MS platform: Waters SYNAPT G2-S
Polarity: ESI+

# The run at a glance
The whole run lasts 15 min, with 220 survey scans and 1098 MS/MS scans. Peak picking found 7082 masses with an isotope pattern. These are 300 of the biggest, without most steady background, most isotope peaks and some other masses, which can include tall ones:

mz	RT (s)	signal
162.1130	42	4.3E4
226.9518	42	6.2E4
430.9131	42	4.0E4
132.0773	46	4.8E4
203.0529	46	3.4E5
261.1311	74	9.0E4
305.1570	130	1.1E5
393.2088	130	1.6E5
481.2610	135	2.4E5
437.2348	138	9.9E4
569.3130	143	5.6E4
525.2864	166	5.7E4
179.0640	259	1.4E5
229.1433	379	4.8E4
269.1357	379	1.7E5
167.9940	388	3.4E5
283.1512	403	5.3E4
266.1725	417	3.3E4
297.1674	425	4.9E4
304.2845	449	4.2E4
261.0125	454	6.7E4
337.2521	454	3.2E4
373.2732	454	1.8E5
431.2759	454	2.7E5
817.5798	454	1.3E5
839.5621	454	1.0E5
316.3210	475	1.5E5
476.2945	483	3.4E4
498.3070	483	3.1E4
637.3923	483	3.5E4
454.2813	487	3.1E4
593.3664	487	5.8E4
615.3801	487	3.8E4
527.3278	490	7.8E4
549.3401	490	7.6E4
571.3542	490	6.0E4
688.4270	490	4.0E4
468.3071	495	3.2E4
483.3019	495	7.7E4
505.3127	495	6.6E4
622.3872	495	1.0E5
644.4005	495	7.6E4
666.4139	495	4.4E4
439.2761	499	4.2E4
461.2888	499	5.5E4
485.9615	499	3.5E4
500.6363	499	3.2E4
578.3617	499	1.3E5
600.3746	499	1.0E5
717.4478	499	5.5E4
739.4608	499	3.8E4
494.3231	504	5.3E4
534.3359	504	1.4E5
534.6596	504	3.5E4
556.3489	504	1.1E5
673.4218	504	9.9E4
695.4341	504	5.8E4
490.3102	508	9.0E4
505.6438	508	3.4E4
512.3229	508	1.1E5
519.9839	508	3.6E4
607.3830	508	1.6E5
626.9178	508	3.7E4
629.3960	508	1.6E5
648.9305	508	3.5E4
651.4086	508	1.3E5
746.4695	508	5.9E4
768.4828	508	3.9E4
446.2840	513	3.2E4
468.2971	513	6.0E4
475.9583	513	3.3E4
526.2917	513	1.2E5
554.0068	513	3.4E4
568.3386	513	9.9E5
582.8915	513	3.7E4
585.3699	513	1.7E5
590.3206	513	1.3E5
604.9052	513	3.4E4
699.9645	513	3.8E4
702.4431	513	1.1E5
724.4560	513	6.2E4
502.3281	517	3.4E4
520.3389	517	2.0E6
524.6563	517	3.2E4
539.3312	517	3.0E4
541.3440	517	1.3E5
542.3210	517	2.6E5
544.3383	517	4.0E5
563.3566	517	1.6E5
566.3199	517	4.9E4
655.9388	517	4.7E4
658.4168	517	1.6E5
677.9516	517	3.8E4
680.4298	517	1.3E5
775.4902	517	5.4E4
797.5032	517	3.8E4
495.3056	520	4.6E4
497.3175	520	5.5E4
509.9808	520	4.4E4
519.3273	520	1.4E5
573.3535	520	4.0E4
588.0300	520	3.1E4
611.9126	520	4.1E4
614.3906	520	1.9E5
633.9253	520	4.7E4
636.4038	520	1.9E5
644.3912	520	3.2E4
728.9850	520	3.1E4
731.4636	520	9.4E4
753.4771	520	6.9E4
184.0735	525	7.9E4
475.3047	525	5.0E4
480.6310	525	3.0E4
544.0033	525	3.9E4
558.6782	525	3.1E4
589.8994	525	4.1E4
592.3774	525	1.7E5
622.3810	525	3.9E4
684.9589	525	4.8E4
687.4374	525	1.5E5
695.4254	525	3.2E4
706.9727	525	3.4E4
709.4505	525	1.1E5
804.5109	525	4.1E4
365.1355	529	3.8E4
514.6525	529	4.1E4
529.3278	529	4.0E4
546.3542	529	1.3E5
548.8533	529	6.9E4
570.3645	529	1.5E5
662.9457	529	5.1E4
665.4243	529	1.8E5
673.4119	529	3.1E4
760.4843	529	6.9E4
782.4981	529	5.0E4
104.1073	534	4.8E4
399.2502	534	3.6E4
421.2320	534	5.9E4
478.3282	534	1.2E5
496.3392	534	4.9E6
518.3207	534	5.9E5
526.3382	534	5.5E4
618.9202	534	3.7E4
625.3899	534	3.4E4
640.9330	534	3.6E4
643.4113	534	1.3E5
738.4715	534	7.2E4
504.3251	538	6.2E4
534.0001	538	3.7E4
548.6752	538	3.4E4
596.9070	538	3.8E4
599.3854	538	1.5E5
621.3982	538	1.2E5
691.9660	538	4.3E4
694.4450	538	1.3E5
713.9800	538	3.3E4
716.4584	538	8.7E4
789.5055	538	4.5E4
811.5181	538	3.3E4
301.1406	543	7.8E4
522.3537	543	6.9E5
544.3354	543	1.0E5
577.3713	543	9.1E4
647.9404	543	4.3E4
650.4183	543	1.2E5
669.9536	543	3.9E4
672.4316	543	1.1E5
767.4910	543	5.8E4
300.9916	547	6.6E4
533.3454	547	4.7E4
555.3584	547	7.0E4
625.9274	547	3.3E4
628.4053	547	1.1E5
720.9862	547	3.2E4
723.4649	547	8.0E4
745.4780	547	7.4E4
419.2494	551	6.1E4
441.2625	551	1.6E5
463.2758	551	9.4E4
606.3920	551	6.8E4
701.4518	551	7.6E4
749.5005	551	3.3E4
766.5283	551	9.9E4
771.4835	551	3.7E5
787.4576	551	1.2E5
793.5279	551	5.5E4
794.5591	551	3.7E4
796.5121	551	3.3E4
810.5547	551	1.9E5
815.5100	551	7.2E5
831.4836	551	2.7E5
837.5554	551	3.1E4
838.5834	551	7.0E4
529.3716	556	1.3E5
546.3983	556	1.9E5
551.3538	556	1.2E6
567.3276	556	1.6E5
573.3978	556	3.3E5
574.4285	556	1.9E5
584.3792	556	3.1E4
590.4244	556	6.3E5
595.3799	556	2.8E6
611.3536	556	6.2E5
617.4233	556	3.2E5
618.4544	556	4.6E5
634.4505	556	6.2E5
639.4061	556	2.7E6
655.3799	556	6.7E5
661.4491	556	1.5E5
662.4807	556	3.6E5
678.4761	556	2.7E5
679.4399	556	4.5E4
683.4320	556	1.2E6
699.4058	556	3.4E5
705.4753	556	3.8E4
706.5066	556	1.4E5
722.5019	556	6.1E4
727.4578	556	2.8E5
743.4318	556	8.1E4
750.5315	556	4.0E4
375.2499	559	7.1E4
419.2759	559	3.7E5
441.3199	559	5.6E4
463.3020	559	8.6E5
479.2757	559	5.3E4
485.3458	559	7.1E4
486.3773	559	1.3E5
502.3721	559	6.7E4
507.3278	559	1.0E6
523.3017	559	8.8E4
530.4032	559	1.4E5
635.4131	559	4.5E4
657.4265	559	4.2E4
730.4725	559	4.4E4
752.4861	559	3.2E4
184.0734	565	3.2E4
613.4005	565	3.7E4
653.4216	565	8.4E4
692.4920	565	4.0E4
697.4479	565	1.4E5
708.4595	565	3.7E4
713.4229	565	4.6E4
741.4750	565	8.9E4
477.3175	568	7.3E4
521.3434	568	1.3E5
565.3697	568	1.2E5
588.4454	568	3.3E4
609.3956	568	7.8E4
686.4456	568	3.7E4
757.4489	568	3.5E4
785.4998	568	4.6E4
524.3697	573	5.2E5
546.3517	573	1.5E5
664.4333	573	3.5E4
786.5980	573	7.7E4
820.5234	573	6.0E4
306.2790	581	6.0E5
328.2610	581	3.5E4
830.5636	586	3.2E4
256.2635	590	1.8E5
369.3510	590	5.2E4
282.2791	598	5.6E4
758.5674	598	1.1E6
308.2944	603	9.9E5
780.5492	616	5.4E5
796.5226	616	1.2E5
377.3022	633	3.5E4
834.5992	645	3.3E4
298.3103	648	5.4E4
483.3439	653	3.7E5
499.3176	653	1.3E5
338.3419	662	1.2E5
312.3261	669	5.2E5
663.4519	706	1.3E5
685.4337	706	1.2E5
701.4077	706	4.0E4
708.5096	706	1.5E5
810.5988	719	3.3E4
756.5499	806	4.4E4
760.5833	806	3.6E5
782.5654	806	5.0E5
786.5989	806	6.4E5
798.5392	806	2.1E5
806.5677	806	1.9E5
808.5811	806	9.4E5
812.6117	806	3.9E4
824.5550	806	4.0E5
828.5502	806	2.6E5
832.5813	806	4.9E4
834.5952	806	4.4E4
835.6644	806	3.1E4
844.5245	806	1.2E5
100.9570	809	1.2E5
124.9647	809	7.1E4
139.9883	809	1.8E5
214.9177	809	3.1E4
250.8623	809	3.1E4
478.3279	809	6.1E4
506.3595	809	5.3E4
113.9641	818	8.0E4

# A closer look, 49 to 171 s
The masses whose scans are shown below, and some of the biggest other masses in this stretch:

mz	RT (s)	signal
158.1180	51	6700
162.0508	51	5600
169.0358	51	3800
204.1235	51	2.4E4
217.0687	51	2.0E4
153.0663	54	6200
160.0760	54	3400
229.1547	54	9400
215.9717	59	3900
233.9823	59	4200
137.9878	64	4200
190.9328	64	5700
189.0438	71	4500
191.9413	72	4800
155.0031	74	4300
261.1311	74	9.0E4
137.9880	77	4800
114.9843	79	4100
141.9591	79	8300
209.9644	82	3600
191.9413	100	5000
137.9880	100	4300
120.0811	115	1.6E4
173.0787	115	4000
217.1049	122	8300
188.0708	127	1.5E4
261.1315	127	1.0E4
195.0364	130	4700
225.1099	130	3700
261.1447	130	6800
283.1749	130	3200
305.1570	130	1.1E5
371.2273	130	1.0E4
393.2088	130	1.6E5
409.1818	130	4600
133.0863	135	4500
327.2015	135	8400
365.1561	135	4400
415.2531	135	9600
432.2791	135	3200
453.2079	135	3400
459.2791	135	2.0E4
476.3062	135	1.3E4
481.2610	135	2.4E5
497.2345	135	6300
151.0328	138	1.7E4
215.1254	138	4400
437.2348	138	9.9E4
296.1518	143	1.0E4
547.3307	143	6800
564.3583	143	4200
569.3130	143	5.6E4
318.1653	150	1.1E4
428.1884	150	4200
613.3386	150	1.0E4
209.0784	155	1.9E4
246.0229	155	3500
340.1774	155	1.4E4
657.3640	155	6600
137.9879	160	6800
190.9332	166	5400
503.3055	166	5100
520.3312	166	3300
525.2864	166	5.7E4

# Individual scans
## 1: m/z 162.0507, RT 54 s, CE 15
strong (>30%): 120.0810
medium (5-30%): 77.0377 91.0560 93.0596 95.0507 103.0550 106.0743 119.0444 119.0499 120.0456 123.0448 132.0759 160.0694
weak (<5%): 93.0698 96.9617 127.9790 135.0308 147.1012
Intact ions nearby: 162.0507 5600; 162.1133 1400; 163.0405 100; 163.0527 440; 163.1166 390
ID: Not annotated.

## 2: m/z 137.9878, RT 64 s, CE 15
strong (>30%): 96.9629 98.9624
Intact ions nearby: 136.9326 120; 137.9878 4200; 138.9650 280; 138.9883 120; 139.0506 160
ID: Likely inorganic or metal-containing ion. This scan alone may not settle the call.

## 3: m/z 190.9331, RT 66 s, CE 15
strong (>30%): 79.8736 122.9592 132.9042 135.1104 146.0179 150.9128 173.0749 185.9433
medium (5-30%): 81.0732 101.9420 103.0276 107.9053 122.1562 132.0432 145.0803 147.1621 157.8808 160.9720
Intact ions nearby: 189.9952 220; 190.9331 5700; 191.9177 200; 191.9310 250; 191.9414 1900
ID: Unassigned.

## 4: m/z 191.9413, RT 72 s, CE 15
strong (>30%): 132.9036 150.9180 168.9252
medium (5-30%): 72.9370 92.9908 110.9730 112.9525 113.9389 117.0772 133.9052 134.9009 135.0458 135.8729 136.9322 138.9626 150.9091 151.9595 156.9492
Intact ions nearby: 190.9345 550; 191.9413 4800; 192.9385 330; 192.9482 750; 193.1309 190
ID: Likely inorganic or metal-containing ion. This scan alone may not settle the call.

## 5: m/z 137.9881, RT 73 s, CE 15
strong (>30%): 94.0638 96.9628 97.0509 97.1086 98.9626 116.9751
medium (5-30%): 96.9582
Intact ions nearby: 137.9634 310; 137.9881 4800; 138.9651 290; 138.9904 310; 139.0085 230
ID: Likely inorganic or metal-containing ion. This scan alone may not settle the call.

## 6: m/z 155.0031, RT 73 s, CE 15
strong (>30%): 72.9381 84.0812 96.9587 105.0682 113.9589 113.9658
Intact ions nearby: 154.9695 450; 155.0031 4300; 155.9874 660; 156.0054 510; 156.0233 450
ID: Likely inorganic or metal-containing ion.

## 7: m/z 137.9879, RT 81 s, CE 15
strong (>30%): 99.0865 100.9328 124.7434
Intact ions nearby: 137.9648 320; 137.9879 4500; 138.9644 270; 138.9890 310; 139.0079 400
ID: Likely inorganic or metal-containing ion. This scan alone may not settle the call.

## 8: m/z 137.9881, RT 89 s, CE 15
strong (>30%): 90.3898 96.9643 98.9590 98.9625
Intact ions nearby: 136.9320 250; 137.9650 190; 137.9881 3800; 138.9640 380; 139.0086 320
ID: Likely inorganic or metal-containing ion. This scan alone may not settle the call.

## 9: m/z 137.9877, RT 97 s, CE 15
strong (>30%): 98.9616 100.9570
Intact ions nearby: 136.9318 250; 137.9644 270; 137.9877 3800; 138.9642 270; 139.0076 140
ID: Likely inorganic or metal-containing ion. This scan alone may not settle the call.

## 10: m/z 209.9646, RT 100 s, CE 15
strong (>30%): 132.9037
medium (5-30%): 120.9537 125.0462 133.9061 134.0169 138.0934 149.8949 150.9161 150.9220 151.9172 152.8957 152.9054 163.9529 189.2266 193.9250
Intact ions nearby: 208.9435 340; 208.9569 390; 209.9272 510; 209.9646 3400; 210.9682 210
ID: Likely inorganic or metal-containing ion. This scan alone may not settle the call.

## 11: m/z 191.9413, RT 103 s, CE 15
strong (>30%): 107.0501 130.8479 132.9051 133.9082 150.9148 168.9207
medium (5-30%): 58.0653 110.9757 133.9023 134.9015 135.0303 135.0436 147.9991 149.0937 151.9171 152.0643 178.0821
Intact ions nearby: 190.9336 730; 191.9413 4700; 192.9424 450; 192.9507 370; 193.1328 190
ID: Not annotated.

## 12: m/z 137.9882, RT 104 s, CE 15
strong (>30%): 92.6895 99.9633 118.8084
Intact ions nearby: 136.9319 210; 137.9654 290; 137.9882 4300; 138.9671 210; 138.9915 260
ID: Likely inorganic or metal-containing ion. This scan alone may not settle the call.

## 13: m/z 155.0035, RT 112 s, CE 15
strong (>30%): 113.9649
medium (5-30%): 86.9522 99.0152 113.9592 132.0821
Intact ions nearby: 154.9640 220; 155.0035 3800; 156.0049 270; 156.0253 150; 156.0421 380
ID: Likely inorganic or metal-containing ion. This scan alone may not settle the call.

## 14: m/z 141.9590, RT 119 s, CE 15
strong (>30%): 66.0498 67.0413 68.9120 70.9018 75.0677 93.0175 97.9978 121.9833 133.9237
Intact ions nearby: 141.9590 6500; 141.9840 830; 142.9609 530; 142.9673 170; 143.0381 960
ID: Likely inorganic or metal-containing ion. This scan alone may not settle the call.

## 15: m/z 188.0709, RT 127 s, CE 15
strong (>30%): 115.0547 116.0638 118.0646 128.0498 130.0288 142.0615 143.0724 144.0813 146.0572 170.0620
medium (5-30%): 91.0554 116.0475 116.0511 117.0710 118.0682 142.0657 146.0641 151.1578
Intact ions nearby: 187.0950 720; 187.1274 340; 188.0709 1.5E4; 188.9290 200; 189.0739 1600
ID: Ion formula C11H10NO2+; adduct and structure open. Some main peaks are unassigned, so the spectrum may be mixed.

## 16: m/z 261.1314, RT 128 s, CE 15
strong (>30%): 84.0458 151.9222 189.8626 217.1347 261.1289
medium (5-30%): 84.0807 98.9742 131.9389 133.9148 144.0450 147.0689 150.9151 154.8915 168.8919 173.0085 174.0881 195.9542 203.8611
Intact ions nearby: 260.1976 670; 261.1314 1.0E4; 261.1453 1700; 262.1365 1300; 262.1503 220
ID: No annotation.

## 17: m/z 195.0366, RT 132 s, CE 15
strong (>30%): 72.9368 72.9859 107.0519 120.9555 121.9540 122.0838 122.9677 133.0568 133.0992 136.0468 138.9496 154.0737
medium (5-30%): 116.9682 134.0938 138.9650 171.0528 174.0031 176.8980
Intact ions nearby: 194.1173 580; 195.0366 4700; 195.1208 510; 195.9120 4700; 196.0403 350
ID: Likely inorganic or metal-containing ion. This scan alone may not settle the call.

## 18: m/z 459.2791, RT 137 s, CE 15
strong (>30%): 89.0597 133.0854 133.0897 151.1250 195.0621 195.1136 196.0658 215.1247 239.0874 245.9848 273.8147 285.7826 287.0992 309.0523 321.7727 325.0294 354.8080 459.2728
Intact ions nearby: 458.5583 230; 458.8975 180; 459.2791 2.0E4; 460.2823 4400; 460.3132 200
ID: Ion formula probably C20H43O11+. The call may need more than this one scan. Some main peaks are unassigned, so the spectrum may be mixed.

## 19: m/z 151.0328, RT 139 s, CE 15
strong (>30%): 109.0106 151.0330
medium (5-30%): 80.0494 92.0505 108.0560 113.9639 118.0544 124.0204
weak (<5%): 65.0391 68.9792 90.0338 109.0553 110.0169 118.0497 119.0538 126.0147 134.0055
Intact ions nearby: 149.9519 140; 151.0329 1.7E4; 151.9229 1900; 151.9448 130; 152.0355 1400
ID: Ion C7H7N2S+, likely [M+H]+ of C7H6N2S; structure open. This scan alone may not settle the call.
Candidates for C7H6N2S [M+H]+, with the chance of each: 2-Aminobenzothiazole, Nc1nc2ccccc2s1 0.27 | 3H-thieno[2,3-b]pyridin-2-imine, N=C1Cc2cccnc2S1 0.11 | 1,2-Benzisothiazol-3-amine, Nc1nsc2ccccc12 0.03 | not listed 0.59
Peaks: 65.0391: C5H5+ (loss of C2H2N2S) | 68.9792: C3HS+ (loss of C4H6N2) | 80.0494: C5H6N+ (loss of C2HNS) | 90.0338: C6H4N+ (loss of CH3NS) | 92.0505: C6H6N+ (loss of CHNS) | 109.0106: C6H5S+ (loss of CH2N2) | 134.0055: C7H4NS+ (loss of NH3) | 151.0330: precursor

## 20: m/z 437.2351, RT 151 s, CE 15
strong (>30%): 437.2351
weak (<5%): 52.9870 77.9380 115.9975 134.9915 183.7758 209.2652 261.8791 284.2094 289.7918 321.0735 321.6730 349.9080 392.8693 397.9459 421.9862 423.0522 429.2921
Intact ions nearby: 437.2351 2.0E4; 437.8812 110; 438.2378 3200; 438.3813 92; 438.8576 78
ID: Ion formula probably C18H38NaO10+. This ion alone may not settle the call.

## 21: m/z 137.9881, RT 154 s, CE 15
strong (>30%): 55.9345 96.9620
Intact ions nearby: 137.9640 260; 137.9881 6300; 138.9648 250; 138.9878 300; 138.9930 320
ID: Likely inorganic or metal-containing ion. This scan alone may not settle the call.

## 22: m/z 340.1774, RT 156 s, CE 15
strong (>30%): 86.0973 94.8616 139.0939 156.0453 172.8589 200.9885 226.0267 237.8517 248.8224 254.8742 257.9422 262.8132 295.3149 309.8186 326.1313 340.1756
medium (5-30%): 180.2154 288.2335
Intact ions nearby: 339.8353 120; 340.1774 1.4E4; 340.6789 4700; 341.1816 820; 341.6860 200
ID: Unassigned.

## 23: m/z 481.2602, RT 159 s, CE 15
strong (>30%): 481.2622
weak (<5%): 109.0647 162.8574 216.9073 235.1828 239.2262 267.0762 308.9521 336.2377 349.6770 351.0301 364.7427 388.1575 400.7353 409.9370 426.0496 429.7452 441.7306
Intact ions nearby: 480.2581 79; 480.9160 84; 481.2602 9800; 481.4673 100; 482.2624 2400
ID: This mass peaks at the same time as that of scan 18, and the two masses fit one molecule, C20H42O11, as [M+H]+ there and [M+Na]+ here. That would make the ion C20H42NaO11+.

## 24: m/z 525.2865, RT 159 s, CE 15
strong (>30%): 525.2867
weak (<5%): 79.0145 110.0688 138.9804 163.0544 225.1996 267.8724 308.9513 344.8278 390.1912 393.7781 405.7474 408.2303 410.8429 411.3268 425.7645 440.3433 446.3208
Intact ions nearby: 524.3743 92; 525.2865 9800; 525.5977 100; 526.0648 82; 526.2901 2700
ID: Ion formula probably C22H46NaO12+. This ion alone may not settle the call.

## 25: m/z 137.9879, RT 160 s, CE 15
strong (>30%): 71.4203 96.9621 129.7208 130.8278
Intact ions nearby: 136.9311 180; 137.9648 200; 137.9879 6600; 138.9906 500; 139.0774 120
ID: Likely inorganic or metal-containing ion. This scan alone may not settle the call.

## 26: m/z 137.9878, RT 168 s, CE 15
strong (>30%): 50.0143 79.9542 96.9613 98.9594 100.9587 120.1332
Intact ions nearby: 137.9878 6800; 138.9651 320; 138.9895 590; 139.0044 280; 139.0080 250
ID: Likely inorganic or metal-containing ion. This scan alone may not settle the call.

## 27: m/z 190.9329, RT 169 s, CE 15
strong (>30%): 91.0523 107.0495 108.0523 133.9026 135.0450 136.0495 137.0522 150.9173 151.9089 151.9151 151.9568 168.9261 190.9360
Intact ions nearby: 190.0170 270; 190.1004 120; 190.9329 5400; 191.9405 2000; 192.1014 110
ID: Likely inorganic or metal-containing ion. This scan alone may not settle the call.

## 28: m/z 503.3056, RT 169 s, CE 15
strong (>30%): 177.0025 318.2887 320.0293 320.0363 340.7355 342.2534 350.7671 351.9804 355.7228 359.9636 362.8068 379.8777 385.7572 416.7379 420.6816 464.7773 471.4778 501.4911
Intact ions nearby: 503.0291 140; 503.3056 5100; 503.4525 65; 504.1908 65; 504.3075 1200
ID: Appears at about the same time as scan 24, and together they fit one molecule, C22H46O12, as [M+Na]+ there and [M+H]+ here. So this ion is probably C22H47O12+.

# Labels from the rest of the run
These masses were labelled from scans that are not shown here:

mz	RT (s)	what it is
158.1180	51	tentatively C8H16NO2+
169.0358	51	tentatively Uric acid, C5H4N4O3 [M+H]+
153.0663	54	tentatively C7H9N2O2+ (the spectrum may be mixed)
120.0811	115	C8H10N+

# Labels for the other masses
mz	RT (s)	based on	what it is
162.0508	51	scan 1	unassigned
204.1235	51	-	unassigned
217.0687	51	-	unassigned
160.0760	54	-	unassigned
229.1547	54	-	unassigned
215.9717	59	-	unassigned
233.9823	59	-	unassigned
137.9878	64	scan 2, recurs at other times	probably an inorganic or metal-containing ion (perhaps background, or a peak's tail)
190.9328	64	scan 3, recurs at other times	unassigned (perhaps background, or a peak's tail)
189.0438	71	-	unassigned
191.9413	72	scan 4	probably an inorganic or metal-containing ion
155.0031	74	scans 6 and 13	probably an inorganic or metal-containing ion
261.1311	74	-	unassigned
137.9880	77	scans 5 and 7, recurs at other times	probably an inorganic or metal-containing ion (perhaps background, or a peak's tail)
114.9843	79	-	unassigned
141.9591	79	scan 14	probably an inorganic or metal-containing ion
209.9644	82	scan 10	probably an inorganic or metal-containing ion
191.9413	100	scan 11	unassigned
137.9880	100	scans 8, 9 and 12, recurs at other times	probably an inorganic or metal-containing ion (perhaps background, or a peak's tail)
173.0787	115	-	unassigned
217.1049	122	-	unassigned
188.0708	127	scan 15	probably C11H10NO2+ (the spectrum may be mixed)
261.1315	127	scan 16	unassigned
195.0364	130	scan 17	probably an inorganic or metal-containing ion
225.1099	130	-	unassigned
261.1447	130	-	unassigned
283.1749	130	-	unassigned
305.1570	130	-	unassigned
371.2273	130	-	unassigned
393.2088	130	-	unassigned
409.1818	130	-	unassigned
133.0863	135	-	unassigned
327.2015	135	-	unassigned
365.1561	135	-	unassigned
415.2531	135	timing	probably [M+H]+ of the molecule that gives 437.2348 (tentatively C18H38O10)
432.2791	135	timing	probably [M+NH4]+ of the molecule that gives 437.2348 (tentatively C18H38O10)
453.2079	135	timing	probably [M+K]+ of the molecule that gives 437.2348 (tentatively C18H38O10)
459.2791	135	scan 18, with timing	probably [M+H]+ of the molecule that gives 481.2610 (tentatively C20H42O11)
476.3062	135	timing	probably [M+NH4]+ of the molecule that gives 481.2610 (tentatively C20H42O11)
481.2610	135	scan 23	tentatively C20H42NaO11+, which with 459.2791, 476.3062 and 497.2345 fits [M+Na]+ of C20H42O11
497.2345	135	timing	probably [M+K]+ of the molecule that gives 481.2610 (tentatively C20H42O11)
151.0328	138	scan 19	probably C7H6N2S [M+H]+
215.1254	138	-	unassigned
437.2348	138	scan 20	tentatively C18H38NaO10+, which with 415.2531, 432.2791 and 453.2079 fits [M+Na]+ of C18H38O10
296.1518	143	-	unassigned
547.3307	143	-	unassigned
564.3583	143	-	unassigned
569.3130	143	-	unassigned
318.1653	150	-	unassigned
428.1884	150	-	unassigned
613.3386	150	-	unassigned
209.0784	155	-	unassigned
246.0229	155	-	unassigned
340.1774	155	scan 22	unassigned
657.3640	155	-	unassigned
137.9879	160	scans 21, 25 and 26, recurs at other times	probably an inorganic or metal-containing ion (perhaps background, or a peak's tail)
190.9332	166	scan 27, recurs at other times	probably an inorganic or metal-containing ion (perhaps background, or a peak's tail)
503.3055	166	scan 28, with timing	probably [M+H]+ of the molecule that gives 525.2864 (tentatively C22H46O12)
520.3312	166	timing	probably [M+NH4]+ of the molecule that gives 525.2864 (tentatively C22H46O12)
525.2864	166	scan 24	tentatively C22H46NaO12+, which with 503.3055 and 520.3312 fits [M+Na]+ of C22H46O12

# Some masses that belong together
- At 135 s, 4 masses probably come from one molecule, C20H42O11: 481.2610 [M+Na]+, 459.2791 [M+H]+, 476.3062 [M+NH4]+ and 497.2345 [M+K]+.
- At 138 s, 4 masses probably come from one molecule, C18H38O10: 437.2348 [M+Na]+, 415.2531 [M+H]+, 432.2791 [M+NH4]+ and 453.2079 [M+K]+.
- At 166 s, 3 masses probably come from one molecule, C22H46O12: 525.2864 [M+Na]+, 503.3055 [M+H]+ and 520.3312 [M+NH4]+.